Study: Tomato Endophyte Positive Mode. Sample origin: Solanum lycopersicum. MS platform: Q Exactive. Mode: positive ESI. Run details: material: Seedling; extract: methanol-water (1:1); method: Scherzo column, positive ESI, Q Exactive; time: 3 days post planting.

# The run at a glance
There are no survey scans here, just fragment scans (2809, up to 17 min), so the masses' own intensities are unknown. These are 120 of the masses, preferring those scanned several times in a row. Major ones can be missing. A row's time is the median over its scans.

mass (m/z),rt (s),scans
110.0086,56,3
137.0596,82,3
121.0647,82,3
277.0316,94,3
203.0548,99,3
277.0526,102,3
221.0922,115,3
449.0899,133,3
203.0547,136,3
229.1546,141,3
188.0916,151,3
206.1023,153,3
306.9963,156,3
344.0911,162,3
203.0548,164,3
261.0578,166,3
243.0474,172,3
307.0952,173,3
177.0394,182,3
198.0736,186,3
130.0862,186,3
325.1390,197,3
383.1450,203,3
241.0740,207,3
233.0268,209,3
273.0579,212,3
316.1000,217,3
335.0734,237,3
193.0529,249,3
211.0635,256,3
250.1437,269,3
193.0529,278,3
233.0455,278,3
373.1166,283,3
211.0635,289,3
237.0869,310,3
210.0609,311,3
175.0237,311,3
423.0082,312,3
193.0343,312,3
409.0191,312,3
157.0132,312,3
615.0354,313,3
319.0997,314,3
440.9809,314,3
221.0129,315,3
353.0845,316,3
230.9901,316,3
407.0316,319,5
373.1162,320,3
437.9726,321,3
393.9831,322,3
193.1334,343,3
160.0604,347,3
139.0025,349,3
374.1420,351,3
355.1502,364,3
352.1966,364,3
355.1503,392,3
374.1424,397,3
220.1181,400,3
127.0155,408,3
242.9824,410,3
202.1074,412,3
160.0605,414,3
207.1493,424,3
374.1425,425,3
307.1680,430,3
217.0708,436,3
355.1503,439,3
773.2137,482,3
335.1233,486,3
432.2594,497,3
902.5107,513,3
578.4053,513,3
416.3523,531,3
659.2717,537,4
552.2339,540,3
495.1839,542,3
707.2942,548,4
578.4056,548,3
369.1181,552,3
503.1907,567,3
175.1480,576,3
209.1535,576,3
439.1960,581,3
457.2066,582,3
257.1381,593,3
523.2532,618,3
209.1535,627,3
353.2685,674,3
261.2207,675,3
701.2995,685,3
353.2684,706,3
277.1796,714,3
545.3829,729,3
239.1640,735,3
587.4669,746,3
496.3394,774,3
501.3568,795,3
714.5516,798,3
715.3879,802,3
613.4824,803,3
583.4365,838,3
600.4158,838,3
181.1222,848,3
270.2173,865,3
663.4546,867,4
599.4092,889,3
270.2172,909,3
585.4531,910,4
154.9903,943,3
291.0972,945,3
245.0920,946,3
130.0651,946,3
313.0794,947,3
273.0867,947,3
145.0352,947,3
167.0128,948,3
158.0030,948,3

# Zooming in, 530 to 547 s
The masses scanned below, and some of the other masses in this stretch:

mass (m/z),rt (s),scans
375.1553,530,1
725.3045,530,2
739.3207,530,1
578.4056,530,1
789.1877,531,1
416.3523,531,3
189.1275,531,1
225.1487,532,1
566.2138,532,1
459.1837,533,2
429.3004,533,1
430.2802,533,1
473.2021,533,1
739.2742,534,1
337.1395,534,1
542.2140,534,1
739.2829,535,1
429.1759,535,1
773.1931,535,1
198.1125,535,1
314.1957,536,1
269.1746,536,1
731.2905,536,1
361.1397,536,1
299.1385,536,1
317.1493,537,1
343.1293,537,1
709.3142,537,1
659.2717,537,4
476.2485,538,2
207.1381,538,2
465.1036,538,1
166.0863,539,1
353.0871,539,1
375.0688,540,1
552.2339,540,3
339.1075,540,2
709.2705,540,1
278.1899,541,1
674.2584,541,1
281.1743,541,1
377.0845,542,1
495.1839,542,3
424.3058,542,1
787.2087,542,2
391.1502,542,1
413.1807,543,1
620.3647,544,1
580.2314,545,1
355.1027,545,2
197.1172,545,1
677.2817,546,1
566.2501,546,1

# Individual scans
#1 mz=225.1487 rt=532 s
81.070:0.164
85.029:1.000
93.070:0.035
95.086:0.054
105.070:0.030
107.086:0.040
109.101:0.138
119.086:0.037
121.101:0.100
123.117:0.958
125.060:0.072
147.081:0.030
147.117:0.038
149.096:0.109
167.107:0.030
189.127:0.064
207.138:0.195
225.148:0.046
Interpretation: Composition C13H21O3+; not identified further. Confidence 1.00.
Peak assignments: 225.148 C13H21O3+ precursor; 207.138 C13H19O2+ (H2O lost); 189.127 C13H17O+ (2 H2O lost); 149.096 C10H13O+ (C3H8O2 lost); 125.060 C7H9O2+; 123.117 C9H15+; 121.101 C9H13+; 109.101 C8H13+; 95.086 C7H11+; 85.029 C4H5O2+; 81.070 C6H9+

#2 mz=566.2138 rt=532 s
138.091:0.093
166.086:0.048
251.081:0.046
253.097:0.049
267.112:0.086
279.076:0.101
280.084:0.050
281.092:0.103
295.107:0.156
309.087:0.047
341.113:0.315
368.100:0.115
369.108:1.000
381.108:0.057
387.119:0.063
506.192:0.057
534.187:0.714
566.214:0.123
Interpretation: Mass differences fit CH4O to 534.187. Low-mass fragments fit 138.091 C8H12NO+.

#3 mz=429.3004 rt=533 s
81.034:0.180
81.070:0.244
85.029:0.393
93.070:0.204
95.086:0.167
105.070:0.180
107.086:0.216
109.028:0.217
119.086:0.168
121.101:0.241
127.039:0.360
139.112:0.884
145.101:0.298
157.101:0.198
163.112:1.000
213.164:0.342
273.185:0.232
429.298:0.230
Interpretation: Formula only (level 4): ion C27H41O4+; adduct uncertain.
Peak assignments: 429.298 C27H41O4+ precursor; 273.185 C18H25O2+; 213.164 C16H21+; 163.112 C11H15O+; 157.101 C12H13+; 145.101 C11H13+; 139.112 C9H15O+; 127.039 C6H7O3+; 121.101 C9H13+; 119.086 C9H11+; 109.028 C6H5O2+; 107.086 C8H11+; 105.070 C8H9+; 95.086 C7H11+; 93.070 C7H9+; 85.029 C4H5O2+; 81.070 C6H9+; 81.034 C5H5O+

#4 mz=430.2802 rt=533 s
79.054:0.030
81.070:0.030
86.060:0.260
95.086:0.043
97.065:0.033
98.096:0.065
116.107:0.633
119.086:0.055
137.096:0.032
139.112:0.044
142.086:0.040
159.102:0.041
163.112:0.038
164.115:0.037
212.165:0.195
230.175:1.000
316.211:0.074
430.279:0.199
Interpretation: Composition C22H40NO7+; not identified further. Confidence 0.95.
Peak assignments: 430.279 C22H40NO7+ precursor; 316.211 C16H30NO5+; 230.175 C12H24NO3+; 212.165 C12H22NO2+; 159.102 C8H15O3+; 139.112 C9H15O+; 119.086 C9H11+; 116.107 C6H14NO+; 98.096 C6H12N+; 95.086 C7H11+; 86.060 C4H8NO+

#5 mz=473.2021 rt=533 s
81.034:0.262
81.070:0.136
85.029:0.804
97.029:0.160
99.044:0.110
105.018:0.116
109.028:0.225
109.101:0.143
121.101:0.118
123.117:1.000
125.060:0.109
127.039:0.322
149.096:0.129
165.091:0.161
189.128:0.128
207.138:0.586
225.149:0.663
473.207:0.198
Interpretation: Ion C22H33O11+, likely [M+H]+ of C22H32O11; structure open. Confidence 0.94.
Peak assignments: 473.207 C22H33O11+ precursor; 225.149 C13H21O3+; 207.138 C13H19O2+; 189.128 C13H17O+; 165.091 C10H13O2+; 149.096 C10H13O+; 127.039 C6H7O3+; 125.060 C7H9O2+; 123.117 C9H15+; 121.101 C9H13+; 109.101 C8H13+; 109.028 C6H5O2+; 105.018 C3H5O4+; 99.044 C5H7O2+; 97.029 C5H5O2+; 85.029 C4H5O2+; 81.070 C6H9+; 81.034 C5H5O+

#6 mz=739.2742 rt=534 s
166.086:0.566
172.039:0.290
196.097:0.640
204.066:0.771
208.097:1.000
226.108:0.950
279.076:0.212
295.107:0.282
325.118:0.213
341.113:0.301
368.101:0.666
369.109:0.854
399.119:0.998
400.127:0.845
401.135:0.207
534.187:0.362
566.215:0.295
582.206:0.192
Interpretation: No annotation.

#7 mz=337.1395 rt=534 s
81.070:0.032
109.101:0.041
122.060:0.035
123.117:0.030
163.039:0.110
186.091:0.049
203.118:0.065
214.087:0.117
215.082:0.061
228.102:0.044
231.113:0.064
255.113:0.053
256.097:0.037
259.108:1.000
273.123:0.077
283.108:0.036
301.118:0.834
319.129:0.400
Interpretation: Composition C16H21N2O6+; not identified further. Confidence 1.00.
Peak assignments: 319.129 C16H19N2O5+ (H2O lost); 301.118 C16H17N2O4+ (2 H2O lost); 273.123 C15H17N2O3+ (CH2O2 + H2O lost); 259.108 C14H15N2O3+ (C2H6O3 lost); 255.113 C15H15N2O2+; 231.113 C13H15N2O2+; 228.102 C14H14NO2+; 215.082 C12H11N2O2+; 214.087 C13H12NO2+; 203.118 C12H15N2O+; 186.091 C12H12NO+; 163.039 C9H7O3+; 109.101 C8H13+

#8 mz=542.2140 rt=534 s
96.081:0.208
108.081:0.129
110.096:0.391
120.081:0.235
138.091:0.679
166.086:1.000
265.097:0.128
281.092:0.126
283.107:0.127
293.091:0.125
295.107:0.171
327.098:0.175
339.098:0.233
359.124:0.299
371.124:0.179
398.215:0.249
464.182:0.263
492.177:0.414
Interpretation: Ion C27H32N3O9+, likely [M+H]+ of C27H31N3O9; structure open. Confidence 0.96.
Peak assignments: 492.177 C26H26N3O7+; 464.182 C25H26N3O6+ (C2H6O3 lost); 371.124 C19H19N2O6+; 359.124 C18H19N2O6+; 339.098 C18H15N2O5+; 327.098 C17H15N2O5+; 295.107 C17H15N2O3+; 293.091 C17H13N2O3+; 283.107 C16H15N2O3+; 281.092 C16H13N2O3+; 265.097 C16H13N2O2+; 166.086 C9H12NO2+; 138.091 C8H12NO+; 120.081 C8H10N+; 110.096 C7H12N+; 108.081 C7H10N+; 96.081 C6H10N+

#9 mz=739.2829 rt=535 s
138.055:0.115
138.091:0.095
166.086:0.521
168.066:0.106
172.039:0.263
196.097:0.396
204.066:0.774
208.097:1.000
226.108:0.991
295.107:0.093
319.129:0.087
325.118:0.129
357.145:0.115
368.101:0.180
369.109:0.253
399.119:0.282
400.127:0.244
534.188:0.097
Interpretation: Low-mass fragments fit 168.066 C8H10NO3+, 138.091 C8H12NO+, 138.055 C7H8NO2+.

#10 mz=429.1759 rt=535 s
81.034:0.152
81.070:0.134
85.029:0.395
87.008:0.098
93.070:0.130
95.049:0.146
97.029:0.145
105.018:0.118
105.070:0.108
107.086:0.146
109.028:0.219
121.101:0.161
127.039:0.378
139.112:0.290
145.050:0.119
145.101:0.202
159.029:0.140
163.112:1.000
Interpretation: Ion C20H29O10+, likely [M+H]+ of C20H28O10; structure open. Confidence 0.91.
Peak assignments: 163.112 C11H15O+; 159.029 C6H7O5+; 145.101 C11H13+; 145.050 C6H9O4+; 139.112 C9H15O+; 127.039 C6H7O3+; 121.101 C9H13+; 109.028 C6H5O2+; 107.086 C8H11+; 105.070 C8H9+; 105.018 C3H5O4+; 97.029 C5H5O2+; 95.049 C6H7O+; 93.070 C7H9+; 87.008 C3H3O3+; 85.029 C4H5O2+; 81.070 C6H9+; 81.034 C5H5O+

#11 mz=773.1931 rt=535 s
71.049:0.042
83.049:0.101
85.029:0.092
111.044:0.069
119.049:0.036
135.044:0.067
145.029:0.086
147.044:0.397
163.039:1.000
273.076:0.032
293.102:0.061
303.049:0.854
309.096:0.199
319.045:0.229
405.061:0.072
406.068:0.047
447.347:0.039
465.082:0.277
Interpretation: Tentatively CC1OC(OCC2OC(Oc3c(-c4ccc(O)c(O)c4)oc4cc(O)cc(O)c4c3=O)C(O)C(O)C2O)C(OC(=O)C=Cc2ccc(O)c(O)c2)C(O)C1O or a related isomer (C36H36O19, [M+H]+). Confidence 0.52. Likely class: Flavonoids.
Peak assignments: 465.082 C24H17O10+; 405.061 C22H13O8+; 319.045 C15H11O8+; 309.096 C15H17O7+; 303.049 C15H11O7+; 293.102 C15H17O6+; 163.039 C9H7O3+; 147.044 C9H7O2+; 145.029 C9H5O2+; 135.044 C8H7O2+; 111.044 C6H7O2+; 85.029 C4H5O2+; 83.049 C5H7O+; 71.049 C4H7O+

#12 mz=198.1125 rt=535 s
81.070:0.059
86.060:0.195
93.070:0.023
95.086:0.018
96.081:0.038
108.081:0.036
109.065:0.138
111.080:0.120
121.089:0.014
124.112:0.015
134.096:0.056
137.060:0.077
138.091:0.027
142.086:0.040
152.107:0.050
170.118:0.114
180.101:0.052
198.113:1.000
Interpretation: Composition C10H16NO3+; not identified further. Confidence 0.99.
Peak assignments: 198.113 C10H16NO3+ precursor; 170.118 C9H16NO2+ (CO lost); 152.107 C9H14NO+ (CH2O2 lost); 142.086 C7H12NO2+ (C3H4O lost); 138.091 C8H12NO+ (C2H4O2 lost); 137.060 C8H9O2+ (C2H7NO lost); 134.096 C9H12N+ (CH2O2 + H2O lost); 124.112 C8H14N+ (C2H2O3 lost); 111.080 C7H11O+ (C3H5NO2 lost); 109.065 C7H9O+ (C3H7NO2 lost); 108.081 C7H10N+ (C3H6O3 lost); 96.081 C6H10N+; 95.086 C7H11+; 93.070 C7H9+; 86.060 C4H8NO+; 81.070 C6H9+

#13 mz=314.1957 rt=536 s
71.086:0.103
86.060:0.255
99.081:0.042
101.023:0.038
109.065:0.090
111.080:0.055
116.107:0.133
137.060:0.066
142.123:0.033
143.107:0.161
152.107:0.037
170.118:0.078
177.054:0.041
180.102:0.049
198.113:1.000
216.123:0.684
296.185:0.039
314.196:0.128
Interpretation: Composition C16H28NO5+; not identified further. Confidence 0.99.
Peak assignments: 314.196 C16H28NO5+ precursor; 216.123 C10H18NO4+ (C6H10O lost); 198.113 C10H16NO3+; 180.102 C10H14NO2+; 170.118 C9H16NO2+; 143.107 C8H15O2+; 137.060 C8H9O2+; 116.107 C6H14NO+; 111.080 C7H11O+; 109.065 C7H9O+; 99.081 C6H11O+; 86.060 C4H8NO+; 71.086 C5H11+

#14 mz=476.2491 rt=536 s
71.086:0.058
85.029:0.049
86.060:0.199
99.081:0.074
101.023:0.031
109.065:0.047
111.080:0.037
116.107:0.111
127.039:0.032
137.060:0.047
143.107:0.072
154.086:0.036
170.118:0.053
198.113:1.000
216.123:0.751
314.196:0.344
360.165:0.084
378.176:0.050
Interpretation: Ion formula probably C22H38NO10+. Confidence 0.81.
Peak assignments: 378.176 C16H28NO9+ (C6H10O lost); 360.165 C16H26NO8+; 314.196 C16H28NO5+; 216.123 C10H18NO4+; 198.113 C10H16NO3+; 170.118 C9H16NO2+; 143.107 C8H15O2+; 137.060 C8H9O2+; 116.107 C6H14NO+; 109.065 C7H9O+; 99.081 C6H11O+; 86.060 C4H8NO+; 85.029 C4H5O2+; 71.086 C5H11+

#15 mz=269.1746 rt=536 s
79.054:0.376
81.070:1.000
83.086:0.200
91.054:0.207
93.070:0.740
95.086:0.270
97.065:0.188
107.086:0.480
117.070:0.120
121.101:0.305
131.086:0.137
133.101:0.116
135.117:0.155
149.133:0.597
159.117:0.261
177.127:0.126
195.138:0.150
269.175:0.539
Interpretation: Composition C15H25O4+; not identified further. Confidence 1.00.
Peak assignments: 269.175 C15H25O4+ precursor; 195.138 C12H19O2+ (C3H6O2 lost); 177.127 C12H17O+ (C3H8O3 lost); 159.117 C12H15+; 149.133 C11H17+; 135.117 C10H15+; 133.101 C10H13+; 131.086 C10H11+; 121.101 C9H13+; 117.070 C9H9+; 107.086 C8H11+; 97.065 C6H9O+; 95.086 C7H11+; 93.070 C7H9+; 91.054 C7H7+; 83.086 C6H11+; 81.070 C6H9+; 79.054 C6H7+

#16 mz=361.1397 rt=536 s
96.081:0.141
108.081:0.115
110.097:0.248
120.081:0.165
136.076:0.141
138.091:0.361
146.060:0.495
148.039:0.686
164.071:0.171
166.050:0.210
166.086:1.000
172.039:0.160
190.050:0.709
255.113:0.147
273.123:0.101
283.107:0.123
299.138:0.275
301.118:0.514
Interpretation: Ion C18H21N2O6+, likely [M+H]+ of C18H20N2O6; structure open. Confidence 0.96.
Peak assignments: 301.118 C16H17N2O4+ (C2H4O2 lost); 299.138 C17H19N2O3+ (CH2O3 lost); 283.107 C16H15N2O3+ (C2H6O3 lost); 273.123 C15H17N2O3+ (C3H4O3 lost); 255.113 C15H15N2O2+; 190.050 C10H8NO3+; 172.039 C10H6NO2+; 166.086 C9H12NO2+; 166.050 C8H8NO3+; 164.071 C9H10NO2+; 148.039 C8H6NO2+; 146.060 C9H8NO+; 138.091 C8H12NO+; 136.076 C8H10NO+; 120.081 C8H10N+; 110.097 C7H12N+; 108.081 C7H10N+; 96.081 C6H10N+

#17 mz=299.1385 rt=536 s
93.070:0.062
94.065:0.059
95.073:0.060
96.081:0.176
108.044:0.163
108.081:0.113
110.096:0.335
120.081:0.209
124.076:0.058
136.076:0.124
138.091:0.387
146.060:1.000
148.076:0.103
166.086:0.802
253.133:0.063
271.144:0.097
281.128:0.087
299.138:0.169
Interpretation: Composition C17H19N2O3+; not identified further. Confidence 0.99.
Peak assignments: 299.138 C17H19N2O3+ precursor; 281.128 C17H17N2O2+ (H2O lost); 271.144 C16H19N2O2+ (CO lost); 253.133 C16H17N2O+ (CH2O2 lost); 166.086 C9H12NO2+; 148.076 C9H10NO+; 146.060 C9H8NO+; 138.091 C8H12NO+; 136.076 C8H10NO+; 124.076 C7H10NO+; 120.081 C8H10N+; 110.096 C7H12N+; 108.081 C7H10N+; 108.044 C6H6NO+; 96.081 C6H10N+; 94.065 C6H8N+; 93.070 C7H9+

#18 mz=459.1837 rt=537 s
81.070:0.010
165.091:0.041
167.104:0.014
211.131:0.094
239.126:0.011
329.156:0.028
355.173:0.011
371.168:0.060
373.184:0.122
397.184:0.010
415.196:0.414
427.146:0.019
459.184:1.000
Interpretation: Ion C19H32NaO11+, likely [M+Na]+ of C19H32O11; structure open. This scan alone may not settle the call. Confidence 0.79.
Peak assignments: 459.184 C19H32NaO11+ precursor; 415.196 C18H32NaO9+ (CO2 lost); 373.184 C16H30NaO8+ (C3H2O3 lost); 371.168 C16H28NaO8+ (C3H4O3 lost); 329.156 C14H26NaO7+; 211.131 C10H20NaO3+; 165.091 C10H13O2+

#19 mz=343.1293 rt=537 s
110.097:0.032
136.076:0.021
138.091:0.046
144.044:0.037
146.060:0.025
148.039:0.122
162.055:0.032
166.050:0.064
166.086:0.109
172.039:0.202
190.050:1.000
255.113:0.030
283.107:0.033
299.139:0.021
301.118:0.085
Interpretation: Appears at about the same time as scan 16, and the two masses fit one molecule, C18H20N2O6, as [M+H]+ there and [M+H-H2O]+ here. So this ion is probably C18H19N2O5+.
Peak assignments: 301.118 C16H17N2O4+ (C2H2O lost); 190.050 C10H8NO3+; 172.039 C10H6NO2+; 166.086 C9H12NO2+; 166.050 C8H8NO3+; 148.039 C8H6NO2+; 138.091 C8H12NO+

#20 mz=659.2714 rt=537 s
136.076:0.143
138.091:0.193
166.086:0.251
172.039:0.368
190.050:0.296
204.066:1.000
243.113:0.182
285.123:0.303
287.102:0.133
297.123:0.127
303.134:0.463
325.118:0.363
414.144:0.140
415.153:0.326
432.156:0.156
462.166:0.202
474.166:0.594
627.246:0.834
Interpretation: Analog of Ep-PxB-6 (C=CC1=C(C)C(=Cc2[nH]c(C3c4[nH]c(Cc5[nH]c(C=O)c(C)c5CCO)c(C)c4C(=O)C3C(=O)OC)c(CCC(=O)O)c2C)NC1=O); mass difference +15.9949, +O. So [M+H]+ of C35H38N4O9. Reads as an extra oxygen (hydroxylated or oxidized form). The link is tentative.
Peak assignments: 627.246 C34H35N4O8+ (CH4O lost); 474.166 C26H24N3O6+; 462.166 C25H24N3O6+; 432.156 C24H22N3O5+; 415.153 C26H23O5+; 414.144 C24H20N3O4+; 325.118 C18H17N2O4+; 303.134 C16H19N2O4+; 297.123 C17H17N2O3+; 287.102 C15H15N2O4+; 285.123 C16H17N2O3+; 243.113 C14H15N2O2+; 204.066 C11H10NO3+; 190.050 C10H8NO3+; 172.039 C10H6NO2+; 166.086 C9H12NO2+; 138.091 C8H12NO+; 136.076 C8H10NO+

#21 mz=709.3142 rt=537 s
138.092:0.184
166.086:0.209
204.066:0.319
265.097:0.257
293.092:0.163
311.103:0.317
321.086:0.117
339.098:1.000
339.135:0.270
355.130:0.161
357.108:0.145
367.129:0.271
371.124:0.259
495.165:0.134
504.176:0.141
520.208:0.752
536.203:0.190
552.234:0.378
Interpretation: Low-mass fragments fit 138.092 C8H12NO+.

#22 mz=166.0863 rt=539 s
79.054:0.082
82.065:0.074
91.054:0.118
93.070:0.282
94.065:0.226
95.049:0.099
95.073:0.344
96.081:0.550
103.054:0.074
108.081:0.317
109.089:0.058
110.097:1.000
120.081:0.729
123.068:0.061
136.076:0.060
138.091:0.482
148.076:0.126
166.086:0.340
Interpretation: Composition C9H12NO2+; not identified further. Confidence 1.00.
Peak assignments: 166.086 C9H12NO2+ precursor; 148.076 C9H10NO+ (H2O lost); 138.091 C8H12NO+ (CO lost); 136.076 C8H10NO+ (CH2O lost); 120.081 C8H10N+ (CH2O2 lost); 110.097 C7H12N+ (C2O2 lost); 108.081 C7H10N+ (C2H2O2 lost); 103.054 C8H7+ (CH5NO2 lost); 96.081 C6H10N+ (C3H2O2 lost); 95.049 C6H7O+ (C3H5NO lost); 94.065 C6H8N+ (C3H4O2 lost); 93.070 C7H9+ (C2H3NO2 lost); 91.054 C7H7+ (C2H5NO2 lost); 82.065 C5H8N+ (C4H4O2 lost); 79.054 C6H7+ (C3H5NO2 lost)

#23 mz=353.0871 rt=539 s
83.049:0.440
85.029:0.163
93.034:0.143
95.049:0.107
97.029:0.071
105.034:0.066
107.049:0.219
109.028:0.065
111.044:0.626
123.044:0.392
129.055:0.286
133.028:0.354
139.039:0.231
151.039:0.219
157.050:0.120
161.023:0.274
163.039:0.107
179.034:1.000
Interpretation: Ion C16H17O9+, likely [M+H]+ of C16H16O9; structure open. Confidence 0.83.
Peak assignments: 179.034 C9H7O4+; 163.039 C9H7O3+; 161.023 C9H5O3+; 157.050 C7H9O4+; 151.039 C8H7O3+; 139.039 C7H7O3+; 133.028 C8H5O2+; 129.055 C6H9O3+; 123.044 C7H7O2+; 111.044 C6H7O2+; 109.028 C6H5O2+; 107.049 C7H7O+; 105.034 C7H5O+; 97.029 C5H5O2+; 95.049 C6H7O+; 93.034 C6H5O+; 85.029 C4H5O2+; 83.049 C5H7O+
Chance of each structure for C16H16O9 [M+H]+: 0.29 Chlorogenoquinone (Not validated), O=C(C=CC1=CC(=O)C(=O)C=C1)OC1CC(O)(C(=O)O)CC(O)C1O; 0.71 not listed

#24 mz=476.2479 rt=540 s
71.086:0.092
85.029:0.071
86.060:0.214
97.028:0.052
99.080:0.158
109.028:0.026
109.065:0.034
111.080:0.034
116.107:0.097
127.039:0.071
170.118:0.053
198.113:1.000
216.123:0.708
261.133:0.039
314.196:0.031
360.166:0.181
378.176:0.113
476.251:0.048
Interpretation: Ion formula probably C22H38NO10+. Confidence 0.81.
Peak assignments: 476.251 C22H38NO10+ precursor; 378.176 C16H28NO9+ (C6H10O lost); 360.166 C16H26NO8+; 216.123 C10H18NO4+; 198.113 C10H16NO3+; 170.118 C9H16NO2+; 127.039 C6H7O3+; 116.107 C6H14NO+; 99.080 C6H11O+; 97.028 C5H5O2+; 86.060 C4H8NO+; 85.029 C4H5O2+; 71.086 C5H11+

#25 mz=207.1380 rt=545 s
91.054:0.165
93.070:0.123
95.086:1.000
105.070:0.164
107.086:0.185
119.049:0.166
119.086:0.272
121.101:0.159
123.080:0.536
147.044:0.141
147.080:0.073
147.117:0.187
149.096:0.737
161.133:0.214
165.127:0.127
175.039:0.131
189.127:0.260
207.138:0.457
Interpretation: Composition C13H19O2+; not identified further. Confidence 1.00.
Peak assignments: 207.138 C13H19O2+ precursor; 189.127 C13H17O+ (H2O lost); 165.127 C11H17O+ (C2H2O lost); 161.133 C12H17+ (CH2O2 lost); 149.096 C10H13O+ (C3H6O lost); 147.117 C11H15+ (C2H4O2 lost); 147.080 C10H11O+ (C3H8O lost); 123.080 C8H11O+ (C5H8O lost); 121.101 C9H13+ (C4H6O2 lost); 119.086 C9H11+ (C4H8O2 lost); 119.049 C8H7O+ (C5H12O lost); 107.086 C8H11+; 105.070 C8H9+; 95.086 C7H11+; 93.070 C7H9+; 91.054 C7H7+
Chance of each structure for C13H18O2 [M+H]+: 0.08 4-Oxo-b-ionone, CC(=O)C=CC1=C(C)C(=O)CCC1(C)C; 0.05 3,5,5-trimethyl-4-[(E)-3-oxobut-1-enyl]cyclohex-2-en-1-one, CC(=O)C=CC1C(C)=CC(=O)CC1(C)C; 0.87 not listed

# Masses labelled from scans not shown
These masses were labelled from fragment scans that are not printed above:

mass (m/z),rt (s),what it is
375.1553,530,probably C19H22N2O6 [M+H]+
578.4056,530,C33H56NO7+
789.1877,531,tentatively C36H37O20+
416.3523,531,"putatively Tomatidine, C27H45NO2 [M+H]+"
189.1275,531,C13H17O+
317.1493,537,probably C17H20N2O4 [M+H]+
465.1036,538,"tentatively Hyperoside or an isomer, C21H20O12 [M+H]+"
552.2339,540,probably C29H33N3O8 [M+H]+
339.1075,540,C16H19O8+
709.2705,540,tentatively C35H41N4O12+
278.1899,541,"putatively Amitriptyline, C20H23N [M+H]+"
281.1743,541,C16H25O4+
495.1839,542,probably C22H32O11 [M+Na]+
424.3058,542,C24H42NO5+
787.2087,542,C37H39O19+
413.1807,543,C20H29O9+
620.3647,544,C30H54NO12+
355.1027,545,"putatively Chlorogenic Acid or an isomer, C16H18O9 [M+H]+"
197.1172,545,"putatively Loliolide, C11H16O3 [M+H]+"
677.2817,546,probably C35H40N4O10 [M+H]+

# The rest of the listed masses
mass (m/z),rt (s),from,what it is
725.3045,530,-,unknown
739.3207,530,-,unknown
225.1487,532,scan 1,C13H21O3+
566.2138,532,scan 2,unknown
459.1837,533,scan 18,probably C19H32O11 [M+Na]+
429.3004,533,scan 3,C27H41O4+
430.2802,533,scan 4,C22H40NO7+
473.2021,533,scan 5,probably C22H32O11 [M+H]+
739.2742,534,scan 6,unknown
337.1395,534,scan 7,C16H21N2O6+
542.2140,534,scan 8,probably C27H31N3O9 [M+H]+
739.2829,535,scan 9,unknown
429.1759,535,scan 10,probably C20H28O10 [M+H]+
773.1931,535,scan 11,"tentatively CC1OC(OCC2OC(Oc3c(-c4ccc(O)c(O)c4)oc4cc(O)cc(O)c4c3=O)C(O)C(O)C2O)C(OC(=O)C=Cc2ccc(O)c(O)c2)C(O)C1O or an isomer, C36H36O19 [M+H]+"
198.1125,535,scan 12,C10H16NO3+
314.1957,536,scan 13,C16H28NO5+
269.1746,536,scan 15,C15H25O4+
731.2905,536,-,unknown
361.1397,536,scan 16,probably C18H20N2O6 [M+H]+
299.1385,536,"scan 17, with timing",probably [M+H-H2O]+ of the molecule that gives 317.1493 (C17H20N2O4)
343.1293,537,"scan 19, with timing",probably [M+H-H2O]+ of the molecule that gives 361.1397 (C18H20N2O6)
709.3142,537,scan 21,unknown
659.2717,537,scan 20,probably C35H38N4O9 [M+H]+
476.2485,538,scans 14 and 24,tentatively C22H38NO10+
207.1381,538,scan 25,C13H19O2+
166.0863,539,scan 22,C9H12NO2+
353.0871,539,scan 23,probably C16H16O9 [M+H]+
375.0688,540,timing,probably [M+Na]+ of the molecule that gives 353.0871 (C16H16O9)
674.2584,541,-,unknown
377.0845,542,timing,probably [M+Na]+ of the molecule that gives 355.1027 (putatively Chlorogenic Acid or an isomer)
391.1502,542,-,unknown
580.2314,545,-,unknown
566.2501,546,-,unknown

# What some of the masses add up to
- At 536 s, 2 masses probably come from one molecule, C18H20N2O6: 361.1397 [M+H]+ and 343.1293 [M+H-H2O]+.
- At 537 s, 2 masses probably come from one molecule, C17H20N2O4: 317.1493 [M+H]+ and 299.1385 [M+H-H2O]+.
- At 539 s, 2 masses probably come from one molecule, C16H16O9: 353.0871 [M+H]+ and 375.0688 [M+Na]+.
- At 545 s, 2 masses probably come from one molecule, putatively Chlorogenic Acid or an isomer (C16H18O9): 355.1027 [M+H]+ and 377.0845 [M+Na]+.